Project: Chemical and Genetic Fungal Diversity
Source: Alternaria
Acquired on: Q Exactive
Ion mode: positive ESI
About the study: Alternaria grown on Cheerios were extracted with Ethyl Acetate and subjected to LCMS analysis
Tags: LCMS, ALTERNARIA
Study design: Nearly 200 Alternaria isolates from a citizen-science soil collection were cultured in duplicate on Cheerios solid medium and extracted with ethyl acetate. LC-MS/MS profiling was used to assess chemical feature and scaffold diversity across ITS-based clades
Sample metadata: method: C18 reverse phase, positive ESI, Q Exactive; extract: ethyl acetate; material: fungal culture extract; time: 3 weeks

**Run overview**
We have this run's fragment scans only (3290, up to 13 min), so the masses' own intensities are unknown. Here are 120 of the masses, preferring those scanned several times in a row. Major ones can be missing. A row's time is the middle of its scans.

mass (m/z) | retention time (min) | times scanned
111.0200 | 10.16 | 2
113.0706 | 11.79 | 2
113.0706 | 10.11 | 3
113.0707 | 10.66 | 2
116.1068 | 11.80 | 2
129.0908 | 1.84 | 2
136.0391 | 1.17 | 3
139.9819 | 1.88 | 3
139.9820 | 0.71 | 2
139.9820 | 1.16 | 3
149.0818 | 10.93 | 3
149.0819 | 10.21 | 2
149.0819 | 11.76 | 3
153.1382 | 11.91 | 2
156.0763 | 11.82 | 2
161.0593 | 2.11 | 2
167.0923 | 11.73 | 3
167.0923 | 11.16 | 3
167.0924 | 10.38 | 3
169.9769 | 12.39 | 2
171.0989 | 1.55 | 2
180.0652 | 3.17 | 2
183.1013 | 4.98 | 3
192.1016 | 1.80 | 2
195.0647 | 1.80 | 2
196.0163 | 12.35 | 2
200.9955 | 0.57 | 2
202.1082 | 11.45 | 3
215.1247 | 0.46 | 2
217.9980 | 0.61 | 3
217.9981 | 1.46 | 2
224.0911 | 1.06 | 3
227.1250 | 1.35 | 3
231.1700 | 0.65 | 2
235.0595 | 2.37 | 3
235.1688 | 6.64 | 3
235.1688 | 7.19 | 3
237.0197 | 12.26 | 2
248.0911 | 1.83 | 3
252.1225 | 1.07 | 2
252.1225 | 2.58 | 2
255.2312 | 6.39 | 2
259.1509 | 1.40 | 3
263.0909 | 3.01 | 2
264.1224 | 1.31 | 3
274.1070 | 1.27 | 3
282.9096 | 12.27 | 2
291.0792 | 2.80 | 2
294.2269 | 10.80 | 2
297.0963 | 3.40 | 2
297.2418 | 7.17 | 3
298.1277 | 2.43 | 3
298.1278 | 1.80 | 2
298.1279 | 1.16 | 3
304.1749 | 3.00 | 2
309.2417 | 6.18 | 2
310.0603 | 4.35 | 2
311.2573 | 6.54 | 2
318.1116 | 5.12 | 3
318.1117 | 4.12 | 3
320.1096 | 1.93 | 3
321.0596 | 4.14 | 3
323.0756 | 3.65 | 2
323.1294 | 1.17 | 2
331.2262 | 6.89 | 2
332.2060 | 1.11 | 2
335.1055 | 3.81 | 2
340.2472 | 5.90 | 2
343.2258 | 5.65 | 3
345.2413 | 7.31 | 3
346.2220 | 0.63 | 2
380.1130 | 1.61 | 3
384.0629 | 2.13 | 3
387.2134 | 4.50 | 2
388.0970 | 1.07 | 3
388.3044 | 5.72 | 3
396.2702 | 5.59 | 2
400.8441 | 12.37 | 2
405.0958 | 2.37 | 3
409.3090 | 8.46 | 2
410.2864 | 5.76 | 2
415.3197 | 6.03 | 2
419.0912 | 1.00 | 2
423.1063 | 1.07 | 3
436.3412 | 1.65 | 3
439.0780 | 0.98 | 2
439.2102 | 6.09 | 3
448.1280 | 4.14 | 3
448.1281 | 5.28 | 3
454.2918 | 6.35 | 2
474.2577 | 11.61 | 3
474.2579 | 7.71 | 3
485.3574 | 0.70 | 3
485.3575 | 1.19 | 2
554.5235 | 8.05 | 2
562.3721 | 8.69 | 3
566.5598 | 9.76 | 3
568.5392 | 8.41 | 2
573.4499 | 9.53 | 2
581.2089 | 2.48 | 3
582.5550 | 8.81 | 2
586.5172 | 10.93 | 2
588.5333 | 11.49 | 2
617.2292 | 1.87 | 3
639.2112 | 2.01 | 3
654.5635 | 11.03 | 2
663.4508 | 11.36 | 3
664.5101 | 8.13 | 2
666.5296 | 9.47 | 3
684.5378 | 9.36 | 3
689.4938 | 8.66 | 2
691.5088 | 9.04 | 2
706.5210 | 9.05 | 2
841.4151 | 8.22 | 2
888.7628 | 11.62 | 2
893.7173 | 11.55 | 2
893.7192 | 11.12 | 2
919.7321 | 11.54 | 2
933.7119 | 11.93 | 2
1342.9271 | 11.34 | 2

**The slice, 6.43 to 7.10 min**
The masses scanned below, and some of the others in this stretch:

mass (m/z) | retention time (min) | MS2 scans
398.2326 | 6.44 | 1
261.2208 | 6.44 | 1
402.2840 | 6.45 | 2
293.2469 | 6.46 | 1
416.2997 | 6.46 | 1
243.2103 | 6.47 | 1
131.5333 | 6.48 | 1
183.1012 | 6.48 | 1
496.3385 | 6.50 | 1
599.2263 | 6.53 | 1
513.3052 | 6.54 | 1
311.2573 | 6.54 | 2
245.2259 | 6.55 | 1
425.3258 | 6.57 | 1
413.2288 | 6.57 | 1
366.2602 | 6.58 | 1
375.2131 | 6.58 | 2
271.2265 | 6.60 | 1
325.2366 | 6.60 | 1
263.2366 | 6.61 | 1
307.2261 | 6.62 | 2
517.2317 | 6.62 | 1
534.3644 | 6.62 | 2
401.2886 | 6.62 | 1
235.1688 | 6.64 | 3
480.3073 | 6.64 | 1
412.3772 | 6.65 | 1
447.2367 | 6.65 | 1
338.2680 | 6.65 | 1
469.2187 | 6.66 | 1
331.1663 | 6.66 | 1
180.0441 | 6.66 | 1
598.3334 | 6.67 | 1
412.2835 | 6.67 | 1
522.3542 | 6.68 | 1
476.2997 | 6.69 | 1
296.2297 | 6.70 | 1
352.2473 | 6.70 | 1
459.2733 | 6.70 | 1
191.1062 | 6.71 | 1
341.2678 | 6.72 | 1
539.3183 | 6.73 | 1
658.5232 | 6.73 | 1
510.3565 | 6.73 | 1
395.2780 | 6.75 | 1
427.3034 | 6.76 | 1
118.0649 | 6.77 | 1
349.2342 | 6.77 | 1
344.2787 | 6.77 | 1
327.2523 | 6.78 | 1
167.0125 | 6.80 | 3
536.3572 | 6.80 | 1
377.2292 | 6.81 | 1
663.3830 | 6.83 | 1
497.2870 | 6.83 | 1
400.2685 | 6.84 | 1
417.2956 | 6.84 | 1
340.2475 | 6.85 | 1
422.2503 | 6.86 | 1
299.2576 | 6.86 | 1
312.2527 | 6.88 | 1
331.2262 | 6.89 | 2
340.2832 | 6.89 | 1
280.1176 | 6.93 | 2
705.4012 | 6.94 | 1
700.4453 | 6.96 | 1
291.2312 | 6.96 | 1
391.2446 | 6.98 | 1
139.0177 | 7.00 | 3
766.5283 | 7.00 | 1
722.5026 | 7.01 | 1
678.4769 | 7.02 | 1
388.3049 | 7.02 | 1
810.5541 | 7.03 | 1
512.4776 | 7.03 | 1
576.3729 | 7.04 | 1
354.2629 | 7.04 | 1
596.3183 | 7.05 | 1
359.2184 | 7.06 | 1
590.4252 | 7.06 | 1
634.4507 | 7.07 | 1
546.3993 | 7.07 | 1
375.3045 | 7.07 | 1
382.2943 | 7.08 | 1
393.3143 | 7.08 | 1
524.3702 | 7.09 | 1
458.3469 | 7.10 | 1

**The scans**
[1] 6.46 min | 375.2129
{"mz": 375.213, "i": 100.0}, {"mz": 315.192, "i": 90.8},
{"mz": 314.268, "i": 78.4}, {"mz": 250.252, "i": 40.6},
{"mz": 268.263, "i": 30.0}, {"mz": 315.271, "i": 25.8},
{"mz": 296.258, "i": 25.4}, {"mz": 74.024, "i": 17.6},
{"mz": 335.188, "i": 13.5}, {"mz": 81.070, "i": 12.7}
Likely formula C20H32O5 ([M+Na]+, ion C20H32NaO5+).

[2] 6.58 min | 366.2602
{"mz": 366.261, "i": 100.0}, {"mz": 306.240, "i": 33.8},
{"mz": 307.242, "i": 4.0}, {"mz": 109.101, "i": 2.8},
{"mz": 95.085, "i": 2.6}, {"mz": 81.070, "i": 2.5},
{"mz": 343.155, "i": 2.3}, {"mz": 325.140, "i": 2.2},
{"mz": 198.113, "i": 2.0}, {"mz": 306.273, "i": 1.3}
Ion formula probably C19H37NNaO4+.
Peaks:
- m/z 81.070 C6H9+
- m/z 95.085 C7H11+
- m/z 109.101 C8H13+
- m/z 198.113 C10H16NO3+
- m/z 306.240 C17H33NNaO2+
- m/z 366.261 precursor

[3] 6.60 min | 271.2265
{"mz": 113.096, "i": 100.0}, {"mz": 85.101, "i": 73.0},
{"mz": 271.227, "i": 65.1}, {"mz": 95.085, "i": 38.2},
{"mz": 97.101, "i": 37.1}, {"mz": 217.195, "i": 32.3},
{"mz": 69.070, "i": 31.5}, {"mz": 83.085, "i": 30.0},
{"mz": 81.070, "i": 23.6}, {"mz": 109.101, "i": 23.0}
Likely formula C16H30O3 ([M+H]+, ion C16H31O3+).
Peaks:
- m/z 69.070 C5H9+
- m/z 81.070 C6H9+
- m/z 83.085 C6H11+
- m/z 85.101 C6H13+
- m/z 95.085 C7H11+
- m/z 97.101 C7H13+
- m/z 109.101 C8H13+
- m/z 113.096 C7H13O+
- m/z 217.195 C16H25+
- m/z 271.227 precursor

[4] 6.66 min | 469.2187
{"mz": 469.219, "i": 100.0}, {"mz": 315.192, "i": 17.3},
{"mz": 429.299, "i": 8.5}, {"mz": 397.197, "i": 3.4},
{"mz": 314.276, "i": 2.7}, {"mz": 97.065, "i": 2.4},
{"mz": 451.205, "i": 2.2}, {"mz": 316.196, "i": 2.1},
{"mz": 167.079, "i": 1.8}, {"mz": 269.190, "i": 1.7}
Likely formula C25H34O7 ([M+Na]+, ion C25H34NaO7+).
Peaks:
- m/z 97.065 C6H9O+
- m/z 269.190 C19H25O+
- m/z 315.192 C18H28NaO3+
- m/z 397.197 C22H30NaO5+
- m/z 469.219 precursor

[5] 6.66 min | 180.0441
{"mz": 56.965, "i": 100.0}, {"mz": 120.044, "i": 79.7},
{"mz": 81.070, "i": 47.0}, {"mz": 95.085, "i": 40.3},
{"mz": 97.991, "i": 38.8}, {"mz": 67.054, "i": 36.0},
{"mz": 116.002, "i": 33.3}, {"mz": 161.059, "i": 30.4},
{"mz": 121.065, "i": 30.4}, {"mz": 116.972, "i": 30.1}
Low-mass fragments fit 67.054 C5H7+.

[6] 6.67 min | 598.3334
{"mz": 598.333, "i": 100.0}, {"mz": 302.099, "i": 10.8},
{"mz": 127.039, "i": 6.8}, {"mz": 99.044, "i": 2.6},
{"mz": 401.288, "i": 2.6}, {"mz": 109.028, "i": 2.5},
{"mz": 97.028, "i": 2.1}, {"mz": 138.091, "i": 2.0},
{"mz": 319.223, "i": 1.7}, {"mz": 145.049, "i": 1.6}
Ion formula probably C32H49NNaO8+.
Peaks:
- m/z 97.028 C5H5O2+
- m/z 99.044 C5H7O2+
- m/z 109.028 C6H5O2+
- m/z 127.039 C6H7O3+
- m/z 138.091 C8H12NO+
- m/z 145.049 C6H9O4+
- m/z 302.099 C14H17NNaO5+
- m/z 319.223 C18H32NaO3+
- m/z 401.288 C22H41O6+
- m/z 598.333 precursor

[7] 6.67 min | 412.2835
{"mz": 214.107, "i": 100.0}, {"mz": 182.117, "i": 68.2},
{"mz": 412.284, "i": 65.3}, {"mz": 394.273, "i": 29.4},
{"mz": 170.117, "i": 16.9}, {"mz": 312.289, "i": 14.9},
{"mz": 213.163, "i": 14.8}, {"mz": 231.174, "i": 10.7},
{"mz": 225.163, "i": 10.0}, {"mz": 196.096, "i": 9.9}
Composition C26H38NO3+; not identified further.
Peaks:
- m/z 170.117 C9H16NO2+
- m/z 182.117 C10H16NO2+
- m/z 196.096 C10H14NO3+
- m/z 213.163 C16H21+
- m/z 225.163 C17H21+
- m/z 231.174 C16H23O+
- m/z 394.273 C26H36NO2+
- m/z 412.284 precursor

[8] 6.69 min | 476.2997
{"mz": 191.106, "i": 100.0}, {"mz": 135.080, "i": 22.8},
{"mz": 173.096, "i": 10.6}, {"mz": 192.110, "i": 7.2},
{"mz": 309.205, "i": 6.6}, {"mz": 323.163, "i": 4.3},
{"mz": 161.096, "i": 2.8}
[M+NH4]+ of C27H38O6, probably CCCCOCCOCC(O)COc1ccc(C(C)(C)c2ccc(OCC3CO3)cc2)cc1. Class: Benzene and substituted derivatives.
Ranked candidates for C27H38O6 [M+NH4]+:
- CCCCOCCOCC(O)COc1ccc(C(C)(C)c2ccc(OCC3CO3)cc2)cc1 0.78
- none of these 0.22
Peaks:
- m/z 135.080 C9H11O+
- m/z 173.096 C12H13O+
- m/z 191.106 C12H15O2+ (piece *C(C)(C)c1ccc(OCC2CO2)cc1)
- m/z 309.205 C18H29O4+ (piece *C(C)(C)c1ccc(OCC(O)COCCOCCCC)cc1)

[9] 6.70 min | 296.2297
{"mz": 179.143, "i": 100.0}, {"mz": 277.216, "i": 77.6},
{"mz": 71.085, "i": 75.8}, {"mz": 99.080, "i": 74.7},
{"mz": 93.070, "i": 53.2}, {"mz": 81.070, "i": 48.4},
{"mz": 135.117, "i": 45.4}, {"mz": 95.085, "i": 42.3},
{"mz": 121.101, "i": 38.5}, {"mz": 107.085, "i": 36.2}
Tentatively the lipid FA 18:3;O (C18H30O3, [M+H]+). What was isolated is the M+1 isotope of that ion.

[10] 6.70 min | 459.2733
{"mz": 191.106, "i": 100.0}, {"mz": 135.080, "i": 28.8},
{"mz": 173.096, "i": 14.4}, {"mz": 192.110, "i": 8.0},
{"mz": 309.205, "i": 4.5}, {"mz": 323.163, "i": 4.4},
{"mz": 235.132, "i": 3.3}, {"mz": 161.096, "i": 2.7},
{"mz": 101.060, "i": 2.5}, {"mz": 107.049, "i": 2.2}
Appears at about the same time as scan 8, and the two masses fit one molecule, C27H38O6, as [M+NH4]+ there and [M+H]+ here. [M+H]+ of C27H38O6, probably CCCCOCCOCC(O)COc1ccc(C(C)(C)c2ccc(OCC3CO3)cc2)cc1. Class: Benzene and substituted derivatives.
Ranked candidates for C27H38O6 [M+H]+:
- CCCCOCCOCC(O)COc1ccc(C(C)(C)c2ccc(OCC3CO3)cc2)cc1 0.71
- none of these 0.29
Peaks:
- m/z 135.080 C9H11O+
- m/z 173.096 C12H13O+
- m/z 191.106 C12H15O2+ (piece *C(C)(C)c1ccc(OCC2CO2)cc1)
- m/z 309.205 C18H29O4+ (piece *C(C)(C)c1ccc(OCC(O)COCCOCCCC)cc1)

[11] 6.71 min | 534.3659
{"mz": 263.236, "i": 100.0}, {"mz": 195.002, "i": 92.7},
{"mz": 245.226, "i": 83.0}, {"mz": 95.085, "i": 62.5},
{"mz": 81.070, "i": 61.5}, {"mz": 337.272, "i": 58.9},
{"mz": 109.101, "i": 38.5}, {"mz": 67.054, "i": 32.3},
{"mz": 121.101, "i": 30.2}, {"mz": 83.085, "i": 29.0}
Low-mass fragments fit 109.101 C8H13+, 95.085 C7H11+, 83.085 C6H11+, 81.070 C6H9+, 67.054 C5H7+.

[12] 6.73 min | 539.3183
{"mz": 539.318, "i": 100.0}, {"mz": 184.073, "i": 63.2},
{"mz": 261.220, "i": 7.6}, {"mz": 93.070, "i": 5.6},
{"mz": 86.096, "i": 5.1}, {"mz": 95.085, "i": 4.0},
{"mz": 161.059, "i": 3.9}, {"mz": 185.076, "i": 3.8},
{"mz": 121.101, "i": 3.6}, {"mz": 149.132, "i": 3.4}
Low-mass fragments fit 149.132 C11H17+, 95.085 C7H11+, 93.070 C7H9+, 86.096 C5H12N+.

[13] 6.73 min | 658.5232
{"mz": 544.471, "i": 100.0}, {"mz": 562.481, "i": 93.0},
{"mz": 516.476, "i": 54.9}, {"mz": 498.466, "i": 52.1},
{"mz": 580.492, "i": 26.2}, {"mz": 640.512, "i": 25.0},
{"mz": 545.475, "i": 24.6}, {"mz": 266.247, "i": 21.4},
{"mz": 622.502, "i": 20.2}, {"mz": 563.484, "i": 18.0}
Likely formula C37H71NO8 ([M+H]+, ion C37H72NO8+).
Peaks:
- m/z 266.247 C17H32NO+
- m/z 498.466 C34H60NO+
- m/z 516.476 C34H62NO2+
- m/z 544.471 C35H62NO3+
- m/z 562.481 C35H64NO4+
- m/z 580.492 C35H66NO5+
- m/z 622.502 C37H68NO6+
- m/z 640.512 C37H70NO7+

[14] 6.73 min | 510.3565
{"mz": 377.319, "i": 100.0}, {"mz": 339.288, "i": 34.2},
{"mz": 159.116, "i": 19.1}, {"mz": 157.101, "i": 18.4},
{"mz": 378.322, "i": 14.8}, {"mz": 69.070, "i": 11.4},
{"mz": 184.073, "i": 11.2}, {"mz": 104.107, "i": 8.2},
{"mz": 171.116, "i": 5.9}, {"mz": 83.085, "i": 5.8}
Ion formula probably C32H48NO4+. This scan alone may not settle the call.
Peaks:
- m/z 69.070 C5H9+
- m/z 83.085 C6H11+
- m/z 104.107 C5H14NO+
- m/z 157.101 C12H13+
- m/z 159.116 C12H15+
- m/z 171.116 C13H15+
- m/z 339.288 C21H39O3+
- m/z 377.319 C28H41+

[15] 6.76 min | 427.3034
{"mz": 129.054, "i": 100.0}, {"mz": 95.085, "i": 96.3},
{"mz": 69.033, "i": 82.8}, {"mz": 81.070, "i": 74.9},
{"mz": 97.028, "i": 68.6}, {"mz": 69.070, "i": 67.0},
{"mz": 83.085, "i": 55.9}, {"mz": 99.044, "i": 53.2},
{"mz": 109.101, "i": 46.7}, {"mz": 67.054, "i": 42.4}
Likely formula C24H42O6 ([M+H]+, ion C24H43O6+). Class: Fatty Acyls.
Ranked candidates for C24H42O6 [M+H]+:
- CCCCCC=CCC=CCCCCCCCC(=O)OCC(O)C1OCC(O)C1O 0.19
- CCCCCC=CCC=CCCCCCCCC(=O)OC(CO)C1OCC(O)C1O 0.04
- CCCCCCC(O)CC=CCCCCCCCC(=O)OC1COC2C(O)COC12 0.04
- none of these 0.73
Peaks:
- m/z 67.054 C5H7+
- m/z 69.033 C4H5O+
- m/z 69.070 C5H9+
- m/z 81.070 C6H9+
- m/z 83.085 C6H11+
- m/z 95.085 C7H11+
- m/z 97.028 C5H5O2+
- m/z 99.044 C5H7O2+
- m/z 109.101 C8H13+
- m/z 129.054 C6H9O3+

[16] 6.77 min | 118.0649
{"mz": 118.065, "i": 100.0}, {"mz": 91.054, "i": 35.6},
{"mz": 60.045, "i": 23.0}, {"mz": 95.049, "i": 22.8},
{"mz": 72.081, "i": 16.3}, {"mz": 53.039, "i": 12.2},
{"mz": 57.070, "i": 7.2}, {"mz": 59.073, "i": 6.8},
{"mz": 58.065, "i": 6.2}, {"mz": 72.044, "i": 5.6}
Ion formula probably C8H8N+.

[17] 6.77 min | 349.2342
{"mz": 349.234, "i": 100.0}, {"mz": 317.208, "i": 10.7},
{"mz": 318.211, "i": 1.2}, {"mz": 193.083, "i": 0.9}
Composition C19H34NaO4+; not identified further.
Ranked candidates for C19H34O4 [M+Na]+:
- CCC(C)C(CC=CCC1CC1CC(O)C(CC)C(=O)O)OC 0.14
- CCC(C)C(CC1CC1CC=CCC(O)C(CC)C(=O)O)OC 0.06
- none of these 0.80
Peaks:
- m/z 193.083 C9H14NaO3+
- m/z 317.208 C18H30NaO3+
- m/z 349.234 precursor

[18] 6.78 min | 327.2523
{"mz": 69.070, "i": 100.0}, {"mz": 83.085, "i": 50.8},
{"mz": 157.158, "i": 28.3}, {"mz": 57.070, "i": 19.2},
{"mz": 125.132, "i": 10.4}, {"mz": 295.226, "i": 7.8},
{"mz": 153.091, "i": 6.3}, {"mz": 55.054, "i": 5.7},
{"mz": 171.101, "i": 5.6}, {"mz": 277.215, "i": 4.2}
Composition C19H35O4+; not identified further.
Peaks:
- m/z 55.054 C4H7+
- m/z 57.070 C4H9+
- m/z 69.070 C5H9+
- m/z 83.085 C6H11+
- m/z 125.132 C9H17+
- m/z 153.091 C9H13O2+
- m/z 157.158 C10H21O+
- m/z 171.101 C9H15O3+
- m/z 277.215 C18H29O2+
- m/z 295.226 C18H31O3+

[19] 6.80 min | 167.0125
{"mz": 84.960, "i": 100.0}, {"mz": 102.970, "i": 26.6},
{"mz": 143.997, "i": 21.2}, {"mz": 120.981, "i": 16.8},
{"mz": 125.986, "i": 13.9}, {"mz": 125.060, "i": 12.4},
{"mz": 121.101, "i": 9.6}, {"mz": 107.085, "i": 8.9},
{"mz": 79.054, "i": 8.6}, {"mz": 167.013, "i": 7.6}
Likely inorganic or metal-containing ion.

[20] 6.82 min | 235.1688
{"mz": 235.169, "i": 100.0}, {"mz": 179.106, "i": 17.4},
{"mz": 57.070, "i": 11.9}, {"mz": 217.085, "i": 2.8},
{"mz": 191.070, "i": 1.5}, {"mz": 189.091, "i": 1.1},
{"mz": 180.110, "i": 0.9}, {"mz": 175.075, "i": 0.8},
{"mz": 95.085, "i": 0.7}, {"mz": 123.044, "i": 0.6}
[M+H]+ of C15H22O2, probably 3,5-Ditert-butyl-4-hydroxybenzaldehyde, CC(C)(C)c1cc(C=O)cc(C(C)(C)C)c1O.
Ranked candidates for C15H22O2 [M+H]+:
- 3,5-Ditert-butyl-4-hydroxybenzaldehyde, CC(C)(C)c1cc(C=O)cc(C(C)(C)C)c1O 0.87
- 3,5-Di-tert-butylsalicylaldehyde, CC(C)(C)c1cc(C=O)c(O)c(C(C)(C)C)c1 0.06
- none of these 0.07
Peaks:
- m/z 57.070 C4H9+ (piece *C(C)(C)C)
- m/z 179.106 C11H15O2+ (piece *c1cc(C=O)cc(C(C)(C)C)c1O)
- m/z 235.169 precursor

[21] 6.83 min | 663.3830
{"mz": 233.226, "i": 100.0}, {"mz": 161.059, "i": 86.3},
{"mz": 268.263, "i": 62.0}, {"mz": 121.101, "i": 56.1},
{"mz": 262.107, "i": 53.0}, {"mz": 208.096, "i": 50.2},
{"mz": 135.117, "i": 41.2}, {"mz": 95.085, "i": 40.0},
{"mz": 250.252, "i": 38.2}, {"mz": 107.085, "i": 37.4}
Candidate ion formulas, none certain: C35H55N2O10+, score 0.32. Low-mass fragments fit 135.117 C10H15+, 107.085 C8H11+, 95.085 C7H11+.

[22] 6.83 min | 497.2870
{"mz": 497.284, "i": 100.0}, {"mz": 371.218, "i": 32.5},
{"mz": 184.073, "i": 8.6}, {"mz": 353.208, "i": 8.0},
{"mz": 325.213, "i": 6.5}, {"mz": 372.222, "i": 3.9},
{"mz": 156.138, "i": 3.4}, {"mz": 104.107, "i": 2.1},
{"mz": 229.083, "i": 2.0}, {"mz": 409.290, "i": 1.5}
Likely formula C28H42O6 ([M+Na]+, ion C28H42NaO6+). This scan alone may not settle the call.
Peaks:
- m/z 229.083 C12H14NaO3+
- m/z 325.213 C20H30NaO2+
- m/z 353.208 C21H30NaO3+
- m/z 371.218 C21H32NaO4+
- m/z 497.284 precursor

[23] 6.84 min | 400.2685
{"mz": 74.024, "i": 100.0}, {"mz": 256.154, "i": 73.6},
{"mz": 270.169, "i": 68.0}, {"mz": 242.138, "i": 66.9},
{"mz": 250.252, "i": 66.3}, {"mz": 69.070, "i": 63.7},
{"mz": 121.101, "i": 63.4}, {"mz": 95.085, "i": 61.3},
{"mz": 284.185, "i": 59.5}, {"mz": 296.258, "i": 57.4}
Composition C21H38NO6+; not identified further.
Peaks:
- m/z 69.070 C5H9+
- m/z 74.024 C2H4NO2+
- m/z 95.085 C7H11+
- m/z 242.138 C12H20NO4+
- m/z 250.252 C17H32N+
- m/z 256.154 C13H22NO4+
- m/z 270.169 C14H24NO4+
- m/z 284.185 C15H26NO4+
- m/z 296.258 C18H34NO2+

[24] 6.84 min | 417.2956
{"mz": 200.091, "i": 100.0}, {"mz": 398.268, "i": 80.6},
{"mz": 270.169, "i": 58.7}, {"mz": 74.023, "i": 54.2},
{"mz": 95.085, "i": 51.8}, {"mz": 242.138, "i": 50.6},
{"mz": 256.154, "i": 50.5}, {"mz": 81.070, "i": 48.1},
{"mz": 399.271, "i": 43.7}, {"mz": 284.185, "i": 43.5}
Ion formula probably C21H41N2O6+. This ion alone may not settle the call.
Peaks:
- m/z 74.023 C2H4NO2+
- m/z 81.070 C6H9+
- m/z 95.085 C7H11+
- m/z 200.091 C9H14NO4+
- m/z 242.138 C12H20NO4+
- m/z 256.154 C13H22NO4+
- m/z 270.169 C14H24NO4+
- m/z 284.185 C15H26NO4+

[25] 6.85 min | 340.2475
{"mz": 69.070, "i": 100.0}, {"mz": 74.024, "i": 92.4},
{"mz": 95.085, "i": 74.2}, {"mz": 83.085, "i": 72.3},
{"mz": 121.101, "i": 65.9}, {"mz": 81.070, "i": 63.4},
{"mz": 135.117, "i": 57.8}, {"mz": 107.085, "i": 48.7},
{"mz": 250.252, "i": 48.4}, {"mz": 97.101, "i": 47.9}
Composition C19H34NO4+; not identified further.
Peaks:
- m/z 69.070 C5H9+
- m/z 74.024 C2H4NO2+
- m/z 81.070 C6H9+
- m/z 83.085 C6H11+
- m/z 95.085 C7H11+
- m/z 97.101 C7H13+
- m/z 107.085 C8H11+
- m/z 135.117 C10H15+
- m/z 250.252 C17H32N+

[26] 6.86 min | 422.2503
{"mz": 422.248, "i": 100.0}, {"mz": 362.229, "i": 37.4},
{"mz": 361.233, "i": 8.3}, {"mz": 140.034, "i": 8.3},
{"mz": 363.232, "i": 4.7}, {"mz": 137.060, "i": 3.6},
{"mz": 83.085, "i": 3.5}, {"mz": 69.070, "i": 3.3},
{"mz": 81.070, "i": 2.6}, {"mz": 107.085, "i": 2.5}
Losses from the precursor: C2H4O2 to 362.229. Low-mass fragments fit 140.034 C6H6NO3+, 137.060 C8H9O2+, 107.085 C8H11+, 83.085 C6H11+, 81.070 C6H9+, 69.070 C5H9+.

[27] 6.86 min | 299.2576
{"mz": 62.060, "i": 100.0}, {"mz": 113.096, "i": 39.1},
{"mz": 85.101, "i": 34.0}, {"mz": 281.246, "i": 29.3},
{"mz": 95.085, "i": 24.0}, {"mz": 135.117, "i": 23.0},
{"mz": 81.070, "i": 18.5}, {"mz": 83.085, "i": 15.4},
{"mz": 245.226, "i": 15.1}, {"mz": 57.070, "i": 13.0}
Likely formula C18H34O3 ([M+H]+, ion C18H35O3+).
Peaks:
- m/z 57.070 C4H9+
- m/z 81.070 C6H9+
- m/z 83.085 C6H11+
- m/z 85.101 C6H13+
- m/z 95.085 C7H11+
- m/z 113.096 C7H13O+
- m/z 135.117 C10H15+
- m/z 245.226 C18H29+
- m/z 281.246 C18H33O2+

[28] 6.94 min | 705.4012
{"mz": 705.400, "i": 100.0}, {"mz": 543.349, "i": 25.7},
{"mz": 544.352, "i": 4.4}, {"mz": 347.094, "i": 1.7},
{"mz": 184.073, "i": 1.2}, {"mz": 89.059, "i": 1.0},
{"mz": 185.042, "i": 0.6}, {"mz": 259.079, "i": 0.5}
Likely formula C33H62O14 ([M+Na]+, ion C33H62NaO14+). Class: Glycerolipids.
Peaks:
- m/z 347.094 C12H20NaO10+
- m/z 543.349 C27H52NaO9+
- m/z 705.400 precursor

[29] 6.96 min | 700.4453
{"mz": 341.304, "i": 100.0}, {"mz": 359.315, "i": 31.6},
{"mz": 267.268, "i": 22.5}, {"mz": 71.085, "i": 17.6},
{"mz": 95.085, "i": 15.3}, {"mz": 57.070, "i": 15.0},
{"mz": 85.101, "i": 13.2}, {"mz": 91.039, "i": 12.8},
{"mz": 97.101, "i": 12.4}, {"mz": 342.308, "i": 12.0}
Comes out with scan 28, and together they fit one molecule, C33H62O14, as [M+Na]+ there and [M+NH4]+ here. So this ion is probably C33H66NO14+.
Peaks:
- m/z 57.070 C4H9+
- m/z 71.085 C5H11+
- m/z 85.101 C6H13+
- m/z 91.039 C3H7O3+
- m/z 95.085 C7H11+
- m/z 97.101 C7H13+
- m/z 267.268 C18H35O+
- m/z 341.304 C21H41O3+
- m/z 359.315 C21H43O4+

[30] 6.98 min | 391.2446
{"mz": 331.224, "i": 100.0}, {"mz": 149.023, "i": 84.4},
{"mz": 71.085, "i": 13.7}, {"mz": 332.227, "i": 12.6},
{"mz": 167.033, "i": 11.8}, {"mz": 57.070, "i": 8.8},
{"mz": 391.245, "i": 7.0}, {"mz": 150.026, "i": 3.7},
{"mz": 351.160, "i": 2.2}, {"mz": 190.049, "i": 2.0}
Likely formula C21H36O5 ([M+Na]+, ion C21H36NaO5+).
Ranked candidates for C21H36O5 [M+Na]+:
- 1,2r-diacetoxy-4r-hydroxy-n-heptadeca-16-yne, C#CCCCCCCCCCCCC(O)CC(COC(C)=O)OC(C)=O 0.10
- [(2R,4R)-2-acetyloxy-1-hydroxyheptadec-16-yn-4-yl] acetate, C#CCCCCCCCCCCCC(CC(CO)OC(C)=O)OC(C)=O 0.10
- 1,4r-diacetoxy-2r-hydroxy-n-heptadec-16-yne, C#CCCCCCCCCCCCC(CC(O)COC(C)=O)OC(C)=O 0.04
- none of these 0.76
Peaks:
- m/z 57.070 C4H9+
- m/z 71.085 C5H11+
- m/z 149.023 C8H5O3+
- m/z 167.033 C8H7O4+
- m/z 331.224 C19H32NaO3+
- m/z 391.245 precursor

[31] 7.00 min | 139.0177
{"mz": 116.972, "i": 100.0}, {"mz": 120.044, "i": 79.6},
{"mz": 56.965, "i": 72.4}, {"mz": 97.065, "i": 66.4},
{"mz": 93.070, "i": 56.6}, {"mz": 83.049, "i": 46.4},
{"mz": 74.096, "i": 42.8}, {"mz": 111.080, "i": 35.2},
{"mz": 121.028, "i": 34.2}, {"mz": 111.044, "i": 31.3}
No confident match or formula.

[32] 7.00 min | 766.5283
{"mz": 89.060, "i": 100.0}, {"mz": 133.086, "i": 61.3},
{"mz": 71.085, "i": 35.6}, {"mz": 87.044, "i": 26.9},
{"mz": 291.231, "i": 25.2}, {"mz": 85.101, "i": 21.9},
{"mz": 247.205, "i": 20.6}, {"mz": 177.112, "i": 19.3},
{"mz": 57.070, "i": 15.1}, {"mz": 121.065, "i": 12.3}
Tentatively CCCCCCCCCc1ccc(OCCOCCOCCOCCOCCOCCOCCOCCOCCOCCOCCOCCO)cc1 or a related isomer (C39H72O13, [M+NH4]+).
Ranked candidates for C39H72O13 [M+NH4]+:
- CCCCCCCCCc1ccc(OCCOCCOCCOCCOCCOCCOCCOCCOCCOCCOCCOCCO)cc1 0.33
- CCCCCCC(C)(C)c1ccc(OCCOCCOCCOCCOCCOCCOCCOCCOCCOCCOCCOCCO)cc1 0.04
- none of these 0.63
Peaks:
- m/z 57.070 C4H9+
- m/z 71.085 C5H11+
- m/z 85.101 C6H13+
- m/z 87.044 C4H7O2+
- m/z 89.060 C4H9O2+
- m/z 121.065 C8H9O+
- m/z 133.086 C6H13O3+
- m/z 177.112 C8H17O4+
- m/z 247.205 C17H27O+
- m/z 291.231 C19H31O2+

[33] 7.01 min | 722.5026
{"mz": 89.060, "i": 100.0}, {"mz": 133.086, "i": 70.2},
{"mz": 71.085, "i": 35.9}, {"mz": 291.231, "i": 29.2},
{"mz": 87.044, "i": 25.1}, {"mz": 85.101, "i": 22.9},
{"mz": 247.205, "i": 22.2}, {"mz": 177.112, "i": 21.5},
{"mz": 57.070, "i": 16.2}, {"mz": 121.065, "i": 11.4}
Tentatively CCCCCCCCCc1ccc(OCCOCCOCCOCCOCCOCCOCCOCCOCCOCCOCCO)cc1 or a related isomer (C37H68O12, [M+NH4]+).
Ranked candidates for C37H68O12 [M+NH4]+:
- CCCCCCCCCc1ccc(OCCOCCOCCOCCOCCOCCOCCOCCOCCOCCOCCO)cc1 0.37
- CCCCCCC(C)(C)c1ccc(OCCOCCOCCOCCOCCOCCOCCOCCOCCOCCOCCO)cc1 0.11
- CCC(C)CCC(CC)c1ccc(OCCOCCOCCOCCOCCOCCOCCOCCOCCOCCOCCO)cc1 0.06
- none of these 0.46
Peaks:
- m/z 57.070 C4H9+
- m/z 71.085 C5H11+
- m/z 85.101 C6H13+
- m/z 87.044 C4H7O2+
- m/z 89.060 C4H9O2+
- m/z 121.065 C8H9O+
- m/z 133.086 C6H13O3+
- m/z 177.112 C8H17O4+
- m/z 247.205 C17H27O+
- m/z 291.231 C19H31O2+

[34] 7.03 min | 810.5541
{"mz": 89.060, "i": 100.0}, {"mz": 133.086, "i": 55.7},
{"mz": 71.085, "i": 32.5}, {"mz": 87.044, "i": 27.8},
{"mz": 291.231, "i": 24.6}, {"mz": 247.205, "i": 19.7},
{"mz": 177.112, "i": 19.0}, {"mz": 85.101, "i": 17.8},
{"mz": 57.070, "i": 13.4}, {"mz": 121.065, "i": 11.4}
Tentatively CCCCCCCCCc1ccc(OCCOCCOCCOCCOCCOCCOCCOCCOCCOCCOCCOCCOCCO)cc1 or a related isomer (C41H76O14, [M+NH4]+).
Ranked candidates for C41H76O14 [M+NH4]+:
- CCCCCCCCCc1ccc(OCCOCCOCCOCCOCCOCCOCCOCCOCCOCCOCCOCCOCCO)cc1 0.23
- CCCCCCC(C)(C)c1ccc(OCCOCCOCCOCCOCCOCCOCCOCCOCCOCCOCCOCCOCCO)cc1 0.05
- CCC(C)CCC(CC)c1ccc(OCCOCCOCCOCCOCCOCCOCCOCCOCCOCCOCCOCCOCCO)cc1 0.05
- CCCCCC(C)(CC)c1ccc(OCCOCCOCCOCCOCCOCCOCCOCCOCCOCCOCCOCCOCCO)cc1 0.03
- none of these 0.64
Peaks:
- m/z 57.070 C4H9+
- m/z 71.085 C5H11+
- m/z 85.101 C6H13+
- m/z 87.044 C4H7O2+
- m/z 89.060 C4H9O2+
- m/z 121.065 C8H9O+
- m/z 133.086 C6H13O3+
- m/z 177.112 C8H17O4+
- m/z 247.205 C17H27O+
- m/z 291.231 C19H31O2+

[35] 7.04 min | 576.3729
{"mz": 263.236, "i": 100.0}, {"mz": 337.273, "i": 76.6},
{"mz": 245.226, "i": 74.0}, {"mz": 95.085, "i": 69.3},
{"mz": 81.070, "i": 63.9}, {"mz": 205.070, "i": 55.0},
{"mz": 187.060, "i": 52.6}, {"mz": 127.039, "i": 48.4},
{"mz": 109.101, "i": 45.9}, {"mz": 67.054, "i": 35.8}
Likely formula C29H50O10 ([M+NH4]+, ion C29H54NO10+). Class: Glycerolipids.
Ranked candidates for C29H50O10 [M+NH4]+:
- CCCCCC=CCC=CCCCCCCCC(=O)OCC(O)COC1OC(COC(C)=O)C(O)C(O)C1O (in silico) 0.19
- none of these 0.81
Peaks:
- m/z 67.054 C5H7+
- m/z 81.070 C6H9+
- m/z 95.085 C7H11+
- m/z 109.101 C8H13+
- m/z 127.039 C6H7O3+
- m/z 187.060 C8H11O5+
- m/z 205.070 C8H13O6+
- m/z 245.226 C18H29+
- m/z 263.236 C18H31O+
- m/z 337.273 C21H37O3+

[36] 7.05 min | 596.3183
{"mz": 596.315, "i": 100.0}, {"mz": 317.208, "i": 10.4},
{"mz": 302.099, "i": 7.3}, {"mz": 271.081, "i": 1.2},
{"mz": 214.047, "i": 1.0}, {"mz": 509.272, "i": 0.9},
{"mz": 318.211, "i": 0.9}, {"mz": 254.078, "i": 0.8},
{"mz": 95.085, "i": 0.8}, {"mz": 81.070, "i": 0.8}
Ion formula probably C32H47NNaO8+.
Peaks:
- m/z 81.070 C6H9+
- m/z 95.085 C7H11+
- m/z 214.047 C10H9NNaO3+
- m/z 254.078 C13H13NNaO3+
- m/z 271.081 C12H15O7+
- m/z 302.099 C14H17NNaO5+
- m/z 317.208 C18H30NaO3+
- m/z 596.315 precursor

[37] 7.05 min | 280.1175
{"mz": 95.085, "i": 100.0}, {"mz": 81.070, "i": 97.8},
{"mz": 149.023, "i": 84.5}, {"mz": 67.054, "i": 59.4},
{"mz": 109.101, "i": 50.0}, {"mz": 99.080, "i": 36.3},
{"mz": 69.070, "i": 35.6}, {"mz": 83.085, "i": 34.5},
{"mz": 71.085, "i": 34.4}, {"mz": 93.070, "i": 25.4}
Ion formula probably C14H18NO5+.
Ranked candidates for C14H17NO5 [M+H]+:
- C=C1C(O)C2(C(=O)N1OC)C(=CCC)C=CC(=O)C2O 0.20
- none of these 0.80
Peaks:
- m/z 67.054 C5H7+
- m/z 69.070 C5H9+
- m/z 71.085 C5H11+
- m/z 81.070 C6H9+
- m/z 83.085 C6H11+
- m/z 93.070 C7H9+
- m/z 95.085 C7H11+
- m/z 99.080 C6H11O+
- m/z 109.101 C8H13+
- m/z 149.023 C8H5O3+

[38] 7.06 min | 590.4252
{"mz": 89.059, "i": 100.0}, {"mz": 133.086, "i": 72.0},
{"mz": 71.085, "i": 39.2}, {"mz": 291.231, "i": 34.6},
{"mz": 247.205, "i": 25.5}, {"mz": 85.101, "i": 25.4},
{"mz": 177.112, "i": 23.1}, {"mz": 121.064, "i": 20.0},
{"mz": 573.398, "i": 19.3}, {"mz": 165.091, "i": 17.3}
Tentatively CCCCCCCCCc1ccc(OCCOCCOCCOCCOCCOCCOCCOCCO)cc1 or a related isomer (C31H56O9, [M+NH4]+).
Ranked candidates for C31H56O9 [M+NH4]+:
- CCCCCCCCCc1ccc(OCCOCCOCCOCCOCCOCCOCCOCCO)cc1 0.30
- CCCCCCC(C)(C)c1ccc(OCCOCCOCCOCCOCCOCCOCCOCCO)cc1 0.20
- none of these 0.50
Peaks:
- m/z 71.085 C5H11+
- m/z 85.101 C6H13+
- m/z 121.064 C8H9O+
- m/z 165.091 C10H13O2+
- m/z 247.205 C17H27O+
- m/z 291.231 C19H31O2+
- m/z 573.398 C31H57O9+

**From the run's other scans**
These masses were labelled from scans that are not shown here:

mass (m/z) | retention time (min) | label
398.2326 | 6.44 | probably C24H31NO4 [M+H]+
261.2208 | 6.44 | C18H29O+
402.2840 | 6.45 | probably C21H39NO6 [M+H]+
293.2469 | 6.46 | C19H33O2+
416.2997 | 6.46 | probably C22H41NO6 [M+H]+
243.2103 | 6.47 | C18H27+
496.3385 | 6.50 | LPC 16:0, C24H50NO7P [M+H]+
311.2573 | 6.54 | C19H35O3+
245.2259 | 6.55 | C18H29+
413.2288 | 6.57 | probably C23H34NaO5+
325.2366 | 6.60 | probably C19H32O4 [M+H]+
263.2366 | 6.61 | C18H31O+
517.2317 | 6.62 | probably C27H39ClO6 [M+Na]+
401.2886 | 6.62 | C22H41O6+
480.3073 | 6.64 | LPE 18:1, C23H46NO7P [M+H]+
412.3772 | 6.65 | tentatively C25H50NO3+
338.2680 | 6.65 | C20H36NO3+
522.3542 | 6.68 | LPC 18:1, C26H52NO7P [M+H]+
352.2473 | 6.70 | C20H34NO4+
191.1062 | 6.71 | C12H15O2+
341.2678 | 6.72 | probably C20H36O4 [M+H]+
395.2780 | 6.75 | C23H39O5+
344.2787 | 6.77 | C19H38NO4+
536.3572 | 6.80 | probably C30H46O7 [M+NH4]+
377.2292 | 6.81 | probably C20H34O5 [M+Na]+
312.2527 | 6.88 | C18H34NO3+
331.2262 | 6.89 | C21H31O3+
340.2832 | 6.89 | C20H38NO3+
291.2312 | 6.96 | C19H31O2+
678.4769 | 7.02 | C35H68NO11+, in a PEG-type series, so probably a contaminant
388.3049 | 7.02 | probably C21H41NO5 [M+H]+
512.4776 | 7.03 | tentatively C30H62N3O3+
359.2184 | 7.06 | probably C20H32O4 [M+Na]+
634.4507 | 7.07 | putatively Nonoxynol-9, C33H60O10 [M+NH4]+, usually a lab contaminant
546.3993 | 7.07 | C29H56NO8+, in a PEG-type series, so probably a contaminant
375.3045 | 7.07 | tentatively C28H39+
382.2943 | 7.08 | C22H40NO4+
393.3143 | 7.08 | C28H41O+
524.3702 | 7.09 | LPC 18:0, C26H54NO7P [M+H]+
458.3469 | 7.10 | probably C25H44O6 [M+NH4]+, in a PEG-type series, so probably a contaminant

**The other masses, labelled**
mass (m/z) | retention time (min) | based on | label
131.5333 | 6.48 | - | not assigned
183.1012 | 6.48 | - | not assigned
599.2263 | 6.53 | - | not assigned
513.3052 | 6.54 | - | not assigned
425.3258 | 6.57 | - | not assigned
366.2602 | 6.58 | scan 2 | tentatively C19H37NNaO4+
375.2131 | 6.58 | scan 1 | probably C20H32O5 [M+Na]+
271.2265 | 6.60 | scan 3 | probably C16H30O3 [M+H]+
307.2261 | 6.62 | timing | probably [M+H-H2O]+ of the molecule that gives 325.2366 (C19H32O4)
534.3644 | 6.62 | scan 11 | not assigned
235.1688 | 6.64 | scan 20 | likely 3,5-Ditert-butyl-4-hydroxybenzaldehyde, C15H22O2 [M+H]+, usually a lab contaminant
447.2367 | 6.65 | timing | probably [M+H]+ of the molecule that gives 469.2187 (C25H34O7)
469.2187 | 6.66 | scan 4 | probably C25H34O7 [M+Na]+
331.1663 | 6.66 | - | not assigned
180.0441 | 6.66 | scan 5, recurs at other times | not assigned (perhaps background, or a peak's tail)
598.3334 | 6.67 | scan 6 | tentatively C32H49NNaO8+
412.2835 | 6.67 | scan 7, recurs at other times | C26H38NO3+ (perhaps background, or a peak's tail)
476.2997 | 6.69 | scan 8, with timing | probably [M+NH4]+ of the molecule that gives 459.2733 (C27H38O6), usually a lab contaminant
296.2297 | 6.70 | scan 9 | perhaps an isotope peak of C18H31O3+
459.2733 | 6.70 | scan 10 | likely CCCCOCCOCC(O)COc1ccc(C(C)(C)c2ccc(OCC3CO3)cc2)cc1, C27H38O6 [M+H]+, usually a lab contaminant
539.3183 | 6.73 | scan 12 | not assigned
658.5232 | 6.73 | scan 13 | probably C37H71NO8 [M+H]+
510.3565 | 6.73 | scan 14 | tentatively C32H48NO4+
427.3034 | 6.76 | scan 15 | probably C24H42O6 [M+H]+
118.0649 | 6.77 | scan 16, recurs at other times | tentatively C8H8N+ (perhaps background, or a peak's tail)
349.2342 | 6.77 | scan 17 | C19H34NaO4+
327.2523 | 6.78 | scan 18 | C19H35O4+
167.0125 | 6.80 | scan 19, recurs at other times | probably an inorganic or metal-containing ion (perhaps background, or a peak's tail)
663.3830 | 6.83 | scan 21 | not assigned
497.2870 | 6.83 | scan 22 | probably C28H42O6 [M+Na]+
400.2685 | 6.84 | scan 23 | C21H38NO6+
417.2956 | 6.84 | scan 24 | tentatively C21H41N2O6+
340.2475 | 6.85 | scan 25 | C19H34NO4+
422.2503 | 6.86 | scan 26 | not assigned
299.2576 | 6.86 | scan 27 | probably C18H34O3 [M+H]+
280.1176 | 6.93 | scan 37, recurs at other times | tentatively C14H18NO5+ (perhaps background, or a peak's tail)
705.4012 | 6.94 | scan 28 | probably C33H62O14 [M+Na]+
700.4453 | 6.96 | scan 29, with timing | probably [M+NH4]+ of the molecule that gives 705.4012 (C33H62O14)
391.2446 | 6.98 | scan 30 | probably C21H36O5 [M+Na]+
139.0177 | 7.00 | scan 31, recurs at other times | not assigned (perhaps background, or a peak's tail)
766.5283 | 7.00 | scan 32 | tentatively CCCCCCCCCc1ccc(OCCOCCOCCOCCOCCOCCOCCOCCOCCOCCOCCOCCO)cc1 or an isomer, C39H72O13 [M+NH4]+, usually a lab contaminant
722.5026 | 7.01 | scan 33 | tentatively CCCCCCCCCc1ccc(OCCOCCOCCOCCOCCOCCOCCOCCOCCOCCOCCO)cc1 or an isomer, C37H68O12 [M+NH4]+, usually a lab contaminant
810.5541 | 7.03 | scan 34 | tentatively CCCCCCCCCc1ccc(OCCOCCOCCOCCOCCOCCOCCOCCOCCOCCOCCOCCOCCO)cc1 or an isomer, C41H76O14 [M+NH4]+, usually a lab contaminant
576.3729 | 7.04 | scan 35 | probably C29H50O10 [M+NH4]+
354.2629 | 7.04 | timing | probably [M+NH4]+ of the molecule that gives 359.2184 (C20H32O4)
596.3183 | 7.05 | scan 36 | tentatively C32H47NNaO8+
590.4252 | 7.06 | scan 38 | tentatively CCCCCCCCCc1ccc(OCCOCCOCCOCCOCCOCCOCCOCCO)cc1 or an isomer, C31H56O9 [M+NH4]+, usually a lab contaminant

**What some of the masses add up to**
- At 6.60 min, 2 masses probably come from one molecule, C19H32O4: 325.2366 [M+H]+ and 307.2261 [M+H-H2O]+.
- At 6.66 min, 2 masses probably come from one molecule, C25H34O7: 469.2187 [M+Na]+ and 447.2367 [M+H]+.
- At 6.70 min, 2 masses probably come from one molecule, likely CCCCOCCOCC(O)COc1ccc(C(C)(C)c2ccc(OCC3CO3)cc2)cc1 (C27H38O6), usually a lab contaminant: 459.2733 [M+H]+ and 476.2997 [M+NH4]+.
- At 6.94 min, 2 masses probably come from one molecule, C33H62O14: 705.4012 [M+Na]+ and 700.4453 [M+NH4]+.
- At 7.06 min, 2 masses probably come from one molecule, C20H32O4: 359.2184 [M+Na]+ and 354.2629 [M+NH4]+.